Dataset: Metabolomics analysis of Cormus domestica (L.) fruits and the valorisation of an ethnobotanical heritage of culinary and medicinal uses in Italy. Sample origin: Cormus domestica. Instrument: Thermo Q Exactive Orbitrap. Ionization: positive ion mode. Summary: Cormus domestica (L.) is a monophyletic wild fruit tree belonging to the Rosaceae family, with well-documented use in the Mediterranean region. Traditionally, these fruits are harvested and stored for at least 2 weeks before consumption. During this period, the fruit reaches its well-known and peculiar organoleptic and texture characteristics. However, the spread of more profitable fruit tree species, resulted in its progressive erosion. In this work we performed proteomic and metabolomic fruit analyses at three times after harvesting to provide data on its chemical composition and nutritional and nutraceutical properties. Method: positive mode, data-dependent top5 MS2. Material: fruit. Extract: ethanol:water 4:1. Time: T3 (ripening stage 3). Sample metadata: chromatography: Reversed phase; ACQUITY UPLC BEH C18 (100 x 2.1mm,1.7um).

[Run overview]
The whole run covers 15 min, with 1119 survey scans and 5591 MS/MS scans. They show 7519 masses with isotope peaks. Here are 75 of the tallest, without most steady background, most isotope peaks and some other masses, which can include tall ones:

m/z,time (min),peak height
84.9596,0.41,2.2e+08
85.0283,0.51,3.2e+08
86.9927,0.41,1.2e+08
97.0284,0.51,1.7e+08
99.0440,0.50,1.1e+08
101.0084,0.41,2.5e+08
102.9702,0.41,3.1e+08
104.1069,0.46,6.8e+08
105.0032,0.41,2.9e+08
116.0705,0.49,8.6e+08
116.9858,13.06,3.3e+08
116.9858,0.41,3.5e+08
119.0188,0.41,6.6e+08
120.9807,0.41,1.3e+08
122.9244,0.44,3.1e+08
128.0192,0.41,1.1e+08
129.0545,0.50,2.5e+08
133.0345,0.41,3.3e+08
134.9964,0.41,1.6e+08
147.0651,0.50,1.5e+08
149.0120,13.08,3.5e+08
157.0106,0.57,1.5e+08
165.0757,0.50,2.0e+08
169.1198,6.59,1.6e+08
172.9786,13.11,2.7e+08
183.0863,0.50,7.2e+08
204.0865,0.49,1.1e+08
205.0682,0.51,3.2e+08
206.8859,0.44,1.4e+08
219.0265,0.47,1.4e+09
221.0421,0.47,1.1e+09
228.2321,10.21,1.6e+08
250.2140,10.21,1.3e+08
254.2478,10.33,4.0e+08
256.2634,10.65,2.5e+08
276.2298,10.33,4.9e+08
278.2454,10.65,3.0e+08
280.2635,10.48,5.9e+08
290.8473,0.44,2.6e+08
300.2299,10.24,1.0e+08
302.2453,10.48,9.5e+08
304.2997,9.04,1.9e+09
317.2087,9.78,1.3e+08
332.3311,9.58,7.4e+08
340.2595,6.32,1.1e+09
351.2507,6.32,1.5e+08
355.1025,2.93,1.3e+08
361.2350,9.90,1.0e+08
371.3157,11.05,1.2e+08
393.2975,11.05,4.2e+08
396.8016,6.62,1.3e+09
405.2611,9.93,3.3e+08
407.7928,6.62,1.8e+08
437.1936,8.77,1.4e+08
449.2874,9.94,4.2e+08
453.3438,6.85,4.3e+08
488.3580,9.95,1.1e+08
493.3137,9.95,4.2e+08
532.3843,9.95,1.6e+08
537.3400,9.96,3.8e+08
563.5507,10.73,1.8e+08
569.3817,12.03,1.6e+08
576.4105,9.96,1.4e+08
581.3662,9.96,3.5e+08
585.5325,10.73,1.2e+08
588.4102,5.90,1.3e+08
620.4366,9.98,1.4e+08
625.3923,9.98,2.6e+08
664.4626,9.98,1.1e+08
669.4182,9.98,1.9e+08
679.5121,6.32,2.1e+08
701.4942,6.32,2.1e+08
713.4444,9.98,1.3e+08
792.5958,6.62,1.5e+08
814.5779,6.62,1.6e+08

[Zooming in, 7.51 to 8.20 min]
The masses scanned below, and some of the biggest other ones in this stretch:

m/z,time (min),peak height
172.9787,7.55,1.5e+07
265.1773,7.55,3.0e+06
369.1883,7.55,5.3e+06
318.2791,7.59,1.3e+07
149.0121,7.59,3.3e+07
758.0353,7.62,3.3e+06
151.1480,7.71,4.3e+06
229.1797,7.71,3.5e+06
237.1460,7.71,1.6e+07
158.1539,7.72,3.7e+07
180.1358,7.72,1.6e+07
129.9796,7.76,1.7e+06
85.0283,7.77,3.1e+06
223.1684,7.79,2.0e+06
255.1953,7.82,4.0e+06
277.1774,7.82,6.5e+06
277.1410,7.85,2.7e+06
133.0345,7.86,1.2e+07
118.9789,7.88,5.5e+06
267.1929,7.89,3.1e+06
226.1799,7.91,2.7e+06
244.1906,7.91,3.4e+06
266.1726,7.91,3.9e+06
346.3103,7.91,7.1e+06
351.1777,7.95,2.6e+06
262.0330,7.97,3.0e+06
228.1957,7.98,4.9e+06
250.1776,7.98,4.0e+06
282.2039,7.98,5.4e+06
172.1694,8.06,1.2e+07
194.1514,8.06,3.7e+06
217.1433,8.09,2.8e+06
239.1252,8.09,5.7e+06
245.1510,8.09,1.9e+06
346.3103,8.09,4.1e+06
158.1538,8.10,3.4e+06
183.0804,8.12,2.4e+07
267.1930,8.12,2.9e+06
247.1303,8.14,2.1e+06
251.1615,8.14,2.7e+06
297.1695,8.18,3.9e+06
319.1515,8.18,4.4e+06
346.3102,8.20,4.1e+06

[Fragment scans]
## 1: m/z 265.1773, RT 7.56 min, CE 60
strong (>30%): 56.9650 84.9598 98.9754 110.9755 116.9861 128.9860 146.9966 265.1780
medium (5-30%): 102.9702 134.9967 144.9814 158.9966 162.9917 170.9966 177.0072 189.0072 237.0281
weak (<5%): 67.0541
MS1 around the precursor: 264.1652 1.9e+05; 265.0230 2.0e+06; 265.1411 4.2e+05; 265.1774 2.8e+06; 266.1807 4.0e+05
By mass alone: 67.0541 C5H7+.

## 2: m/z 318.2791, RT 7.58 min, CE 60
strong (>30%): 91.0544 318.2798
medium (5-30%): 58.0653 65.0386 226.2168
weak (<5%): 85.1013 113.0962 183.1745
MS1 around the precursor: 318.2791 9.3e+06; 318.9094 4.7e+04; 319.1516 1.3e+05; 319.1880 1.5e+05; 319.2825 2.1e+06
The ion is C21H36NO+. (p = 1.00). Class: Benzene and substituted derivatives.
Assigned peaks: 318.2798 precursor; 226.2168 C14H28NO+ (C7H8 lost); 91.0544 C7H7+; 65.0386 C5H5+; 58.0653 C3H8N+

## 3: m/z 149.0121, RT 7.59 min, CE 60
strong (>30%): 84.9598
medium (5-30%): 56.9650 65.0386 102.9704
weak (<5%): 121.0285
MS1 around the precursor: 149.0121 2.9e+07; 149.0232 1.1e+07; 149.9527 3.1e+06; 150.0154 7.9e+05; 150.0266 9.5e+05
Probably not a sample metabolite as such: calcium adduct ion, CaC3H9O4+. (p = 0.96)

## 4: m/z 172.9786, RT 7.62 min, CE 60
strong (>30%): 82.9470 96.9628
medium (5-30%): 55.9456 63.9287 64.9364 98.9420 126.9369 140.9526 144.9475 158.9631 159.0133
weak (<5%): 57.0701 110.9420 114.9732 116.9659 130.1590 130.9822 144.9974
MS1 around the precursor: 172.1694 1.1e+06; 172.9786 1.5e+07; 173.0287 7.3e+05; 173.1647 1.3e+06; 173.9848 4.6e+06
Likely inorganic or metal-containing ion. (p = 0.80)

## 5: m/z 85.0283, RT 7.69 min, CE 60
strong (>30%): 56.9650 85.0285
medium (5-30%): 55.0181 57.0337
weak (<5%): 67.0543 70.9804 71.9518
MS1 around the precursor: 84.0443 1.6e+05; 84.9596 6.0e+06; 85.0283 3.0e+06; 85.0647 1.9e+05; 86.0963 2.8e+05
The ion is C4H5O2+. This scan alone may not settle the call. The spectrum may be mixed.

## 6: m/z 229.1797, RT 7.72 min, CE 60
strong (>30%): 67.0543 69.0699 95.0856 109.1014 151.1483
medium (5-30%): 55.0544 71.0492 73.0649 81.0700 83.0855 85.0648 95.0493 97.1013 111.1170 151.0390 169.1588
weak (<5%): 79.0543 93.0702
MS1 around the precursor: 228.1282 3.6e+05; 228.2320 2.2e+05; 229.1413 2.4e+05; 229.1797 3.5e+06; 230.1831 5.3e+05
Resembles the [M+H-H2O]+ spectrum of 10-Methoxy-10-oxodecanoic acid (COC(=O)CCCCCCCCC(=O)O, m/z 199.1329); the precursor differs by +C2H6. That gives C13H25O3+. The scaffold is a hypothesis.
Assigned peaks: 169.1588 C11H21O+ (C2H4O2 lost); 151.1483 C11H19+ (C2H6O3 lost); 111.1170 C8H15+; 109.1014 C8H13+; 97.1013 C7H13+; 95.0856 C7H11+; 93.0702 C7H9+; 83.0855 C6H11+; 81.0700 C6H9+; 79.0543 C6H7+; 73.0649 C4H9O+; 71.0492 C4H7O+; 69.0699 C5H9+; 67.0543 C5H7+; 55.0544 C4H7+

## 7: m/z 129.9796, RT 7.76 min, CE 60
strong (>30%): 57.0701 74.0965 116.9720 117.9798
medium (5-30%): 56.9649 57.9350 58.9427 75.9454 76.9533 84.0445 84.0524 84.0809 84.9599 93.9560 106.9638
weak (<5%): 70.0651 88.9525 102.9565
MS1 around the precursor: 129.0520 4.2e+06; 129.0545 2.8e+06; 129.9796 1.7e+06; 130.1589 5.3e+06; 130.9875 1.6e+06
Unassigned. The spectrum may be mixed.

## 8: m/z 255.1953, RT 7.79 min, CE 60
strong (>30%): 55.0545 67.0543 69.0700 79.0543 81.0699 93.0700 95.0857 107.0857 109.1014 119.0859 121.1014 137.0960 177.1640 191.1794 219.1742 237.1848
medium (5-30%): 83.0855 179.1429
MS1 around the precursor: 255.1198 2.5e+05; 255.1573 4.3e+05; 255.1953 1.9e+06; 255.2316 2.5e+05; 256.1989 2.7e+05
The ion is C15H27O3+. (p = 1.00).
Assigned peaks: 237.1848 C15H25O2+ (H2O lost); 219.1742 C15H23O+ (2 H2O lost); 191.1794 C14H23+ (CH2O2 + H2O lost); 179.1429 C12H19O+ (C3H8O2 lost); 177.1640 C13H21+ (C2H6O3 lost); 137.0960 C9H13O+; 121.1014 C9H13+; 119.0859 C9H11+; 109.1014 C8H13+; 107.0857 C8H11+; 95.0857 C7H11+; 93.0700 C7H9+; 83.0855 C6H11+; 81.0699 C6H9+; 79.0543 C6H7+; 69.0700 C5H9+; 67.0543 C5H7+; 55.0545 C4H7+

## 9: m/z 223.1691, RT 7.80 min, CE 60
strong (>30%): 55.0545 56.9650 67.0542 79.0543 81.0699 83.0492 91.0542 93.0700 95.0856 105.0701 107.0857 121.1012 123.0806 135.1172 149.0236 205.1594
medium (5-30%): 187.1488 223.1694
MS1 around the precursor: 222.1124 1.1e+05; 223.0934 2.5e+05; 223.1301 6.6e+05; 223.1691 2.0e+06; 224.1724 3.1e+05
The ion is C14H23O2+. (p = 1.00).
Assigned peaks: 223.1694 precursor; 205.1594 C14H21O+ (H2O lost); 187.1488 C14H19+ (2 H2O lost); 135.1172 C10H15+ (C4H8O2 lost); 123.0806 C8H11O+; 121.1012 C9H13+; 107.0857 C8H11+; 105.0701 C8H9+; 95.0856 C7H11+; 93.0700 C7H9+; 91.0542 C7H7+; 83.0492 C5H7O+; 81.0699 C6H9+; 79.0543 C6H7+; 67.0542 C5H7+; 55.0545 C4H7+

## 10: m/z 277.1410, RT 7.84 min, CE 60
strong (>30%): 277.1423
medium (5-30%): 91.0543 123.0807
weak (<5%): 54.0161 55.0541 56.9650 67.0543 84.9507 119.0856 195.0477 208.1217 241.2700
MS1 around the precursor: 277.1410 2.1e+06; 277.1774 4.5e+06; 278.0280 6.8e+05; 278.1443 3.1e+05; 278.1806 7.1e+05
The ion is C14H22NaO4+. Another ion of the same compound would help confirm this. (p = 0.92).
Assigned peaks: 277.1423 precursor; 123.0807 C8H11O+; 119.0856 C9H11+; 91.0543 C7H7+; 67.0543 C5H7+; 55.0541 C4H7+

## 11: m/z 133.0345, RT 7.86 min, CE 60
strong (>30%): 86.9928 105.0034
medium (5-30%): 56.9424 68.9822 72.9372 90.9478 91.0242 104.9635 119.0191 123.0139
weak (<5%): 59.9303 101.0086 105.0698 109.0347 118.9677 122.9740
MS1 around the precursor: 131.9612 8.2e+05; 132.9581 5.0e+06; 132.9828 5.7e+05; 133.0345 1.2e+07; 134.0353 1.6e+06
Probably not a sample metabolite as such: magnesium adduct ion, MgC3H9O4+. (p = 0.97)

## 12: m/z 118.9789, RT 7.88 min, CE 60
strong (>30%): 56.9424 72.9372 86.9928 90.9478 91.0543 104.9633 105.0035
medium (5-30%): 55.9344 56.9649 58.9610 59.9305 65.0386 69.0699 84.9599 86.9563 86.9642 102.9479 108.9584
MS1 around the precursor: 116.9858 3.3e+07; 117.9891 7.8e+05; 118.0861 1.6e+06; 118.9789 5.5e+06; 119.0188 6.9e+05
Losses from the precursor: C2H4 to 90.9478, C2H6O to 72.9372.

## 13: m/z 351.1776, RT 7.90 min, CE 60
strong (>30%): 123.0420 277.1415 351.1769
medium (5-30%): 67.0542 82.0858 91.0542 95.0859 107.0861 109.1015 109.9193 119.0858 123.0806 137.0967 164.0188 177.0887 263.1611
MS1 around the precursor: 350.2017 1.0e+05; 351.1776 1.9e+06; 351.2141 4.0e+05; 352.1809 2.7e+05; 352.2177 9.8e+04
Candidate ion formulas, none certain: C17H28NaO6+ 0.37. By mass alone: 123.0806 C8H11O+, 119.0858 C9H11+, 109.1015 C8H13+, 107.0861 C8H11+, 95.0859 C7H11+, 91.0542 C7H7+, 67.0542 C5H7+.

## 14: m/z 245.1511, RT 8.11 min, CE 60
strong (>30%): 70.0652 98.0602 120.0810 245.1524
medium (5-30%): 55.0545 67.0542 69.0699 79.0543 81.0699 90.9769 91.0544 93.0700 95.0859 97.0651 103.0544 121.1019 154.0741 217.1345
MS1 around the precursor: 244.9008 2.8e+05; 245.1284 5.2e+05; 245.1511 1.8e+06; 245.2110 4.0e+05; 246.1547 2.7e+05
By mass alone: 98.0602 C5H8NO+, 97.0651 C6H9O+, 95.0859 C7H11+, 93.0700 C7H9+, 91.0544 C7H7+, 81.0699 C6H9+, 79.0543 C6H7+, 70.0652 C4H8N+, 69.0699 C5H9+, 67.0542 C5H7+, 55.0545 C4H7+. Possible markers: 91.0544 (benzyl or tropylium), 70.0652 (proline immonium).

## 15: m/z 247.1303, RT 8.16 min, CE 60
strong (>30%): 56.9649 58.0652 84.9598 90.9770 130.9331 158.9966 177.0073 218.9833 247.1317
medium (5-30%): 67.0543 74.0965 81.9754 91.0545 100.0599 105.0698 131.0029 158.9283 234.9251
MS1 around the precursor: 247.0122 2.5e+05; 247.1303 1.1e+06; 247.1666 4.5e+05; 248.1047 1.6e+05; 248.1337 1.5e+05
By mass alone: 105.0698 C8H9+, 91.0545 C7H7+, 74.0965 C4H12N+, 67.0543 C5H7+, 58.0652 C3H8N+. Possible markers: 91.0545 (benzyl or tropylium).

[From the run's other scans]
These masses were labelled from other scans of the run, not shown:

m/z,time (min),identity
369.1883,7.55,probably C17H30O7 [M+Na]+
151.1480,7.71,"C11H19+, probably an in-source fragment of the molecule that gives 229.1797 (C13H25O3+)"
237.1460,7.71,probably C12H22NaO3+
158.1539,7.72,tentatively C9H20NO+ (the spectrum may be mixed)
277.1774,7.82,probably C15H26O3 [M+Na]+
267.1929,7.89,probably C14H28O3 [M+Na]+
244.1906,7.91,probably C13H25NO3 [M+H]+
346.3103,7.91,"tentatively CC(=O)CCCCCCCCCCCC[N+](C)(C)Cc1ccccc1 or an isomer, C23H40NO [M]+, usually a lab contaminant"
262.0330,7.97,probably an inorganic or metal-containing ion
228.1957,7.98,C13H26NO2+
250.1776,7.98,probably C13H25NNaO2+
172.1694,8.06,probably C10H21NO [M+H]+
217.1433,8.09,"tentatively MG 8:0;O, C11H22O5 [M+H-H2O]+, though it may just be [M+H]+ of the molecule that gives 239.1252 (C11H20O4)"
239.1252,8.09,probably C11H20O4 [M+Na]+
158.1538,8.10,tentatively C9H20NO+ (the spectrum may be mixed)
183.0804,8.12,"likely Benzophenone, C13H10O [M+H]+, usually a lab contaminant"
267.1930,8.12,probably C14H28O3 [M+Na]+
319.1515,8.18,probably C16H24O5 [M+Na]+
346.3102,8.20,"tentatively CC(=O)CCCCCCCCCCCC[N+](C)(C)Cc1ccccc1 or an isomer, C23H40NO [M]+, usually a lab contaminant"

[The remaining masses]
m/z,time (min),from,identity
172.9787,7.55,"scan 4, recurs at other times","probably an inorganic or metal-containing ion (perhaps background, or a peak's tail)"
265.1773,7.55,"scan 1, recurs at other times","unknown (perhaps background, or a peak's tail)"
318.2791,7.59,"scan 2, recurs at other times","C21H36NO+ (perhaps background, or a peak's tail)"
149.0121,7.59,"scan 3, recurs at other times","probably a calcium adduct ion (perhaps background, or a peak's tail)"
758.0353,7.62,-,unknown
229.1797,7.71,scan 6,C13H25O3+
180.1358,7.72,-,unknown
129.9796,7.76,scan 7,unknown
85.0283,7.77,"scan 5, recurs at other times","probably C4H5O2+ (the spectrum may be mixed) (perhaps background, or a peak's tail)"
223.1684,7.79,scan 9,C14H23O2+
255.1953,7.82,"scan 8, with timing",probably [M+H]+ of the molecule that gives 277.1774 (C15H26O3)
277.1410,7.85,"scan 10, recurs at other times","probably C14H22NaO4+ (perhaps background, or a peak's tail)"
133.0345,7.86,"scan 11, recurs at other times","probably a magnesium adduct ion (perhaps background, or a peak's tail)"
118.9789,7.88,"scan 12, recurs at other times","unknown (perhaps background, or a peak's tail)"
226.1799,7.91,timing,probably [M+H-H2O]+ of the molecule that gives 244.1906 (C13H25NO3)
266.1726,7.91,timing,probably [M+Na]+ of the molecule that gives 244.1906 (C13H25NO3)
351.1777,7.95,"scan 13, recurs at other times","unknown (perhaps background, or a peak's tail)"
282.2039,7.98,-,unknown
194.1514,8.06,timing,probably [M+Na]+ of the molecule that gives 172.1694 (C10H21NO)
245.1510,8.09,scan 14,unknown
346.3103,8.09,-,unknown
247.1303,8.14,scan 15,unknown
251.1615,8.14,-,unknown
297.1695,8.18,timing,probably [M+H]+ of the molecule that gives 319.1515 (C16H24O5)

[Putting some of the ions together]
- At 7.82 min, 2 masses probably come from one molecule, C15H26O3: 277.1774 [M+Na]+ and 255.1953 [M+H]+.
- At 7.91 min, 3 masses probably come from one molecule, C13H25NO3: 244.1906 [M+H]+, 266.1726 [M+Na]+ and 226.1799 [M+H-H2O]+.
- At 8.06 min, 2 masses probably come from one molecule, C10H21NO: 172.1694 [M+H]+ and 194.1514 [M+Na]+.
- At 8.18 min, 2 masses probably come from one molecule, C16H24O5: 319.1515 [M+Na]+ and 297.1695 [M+H]+.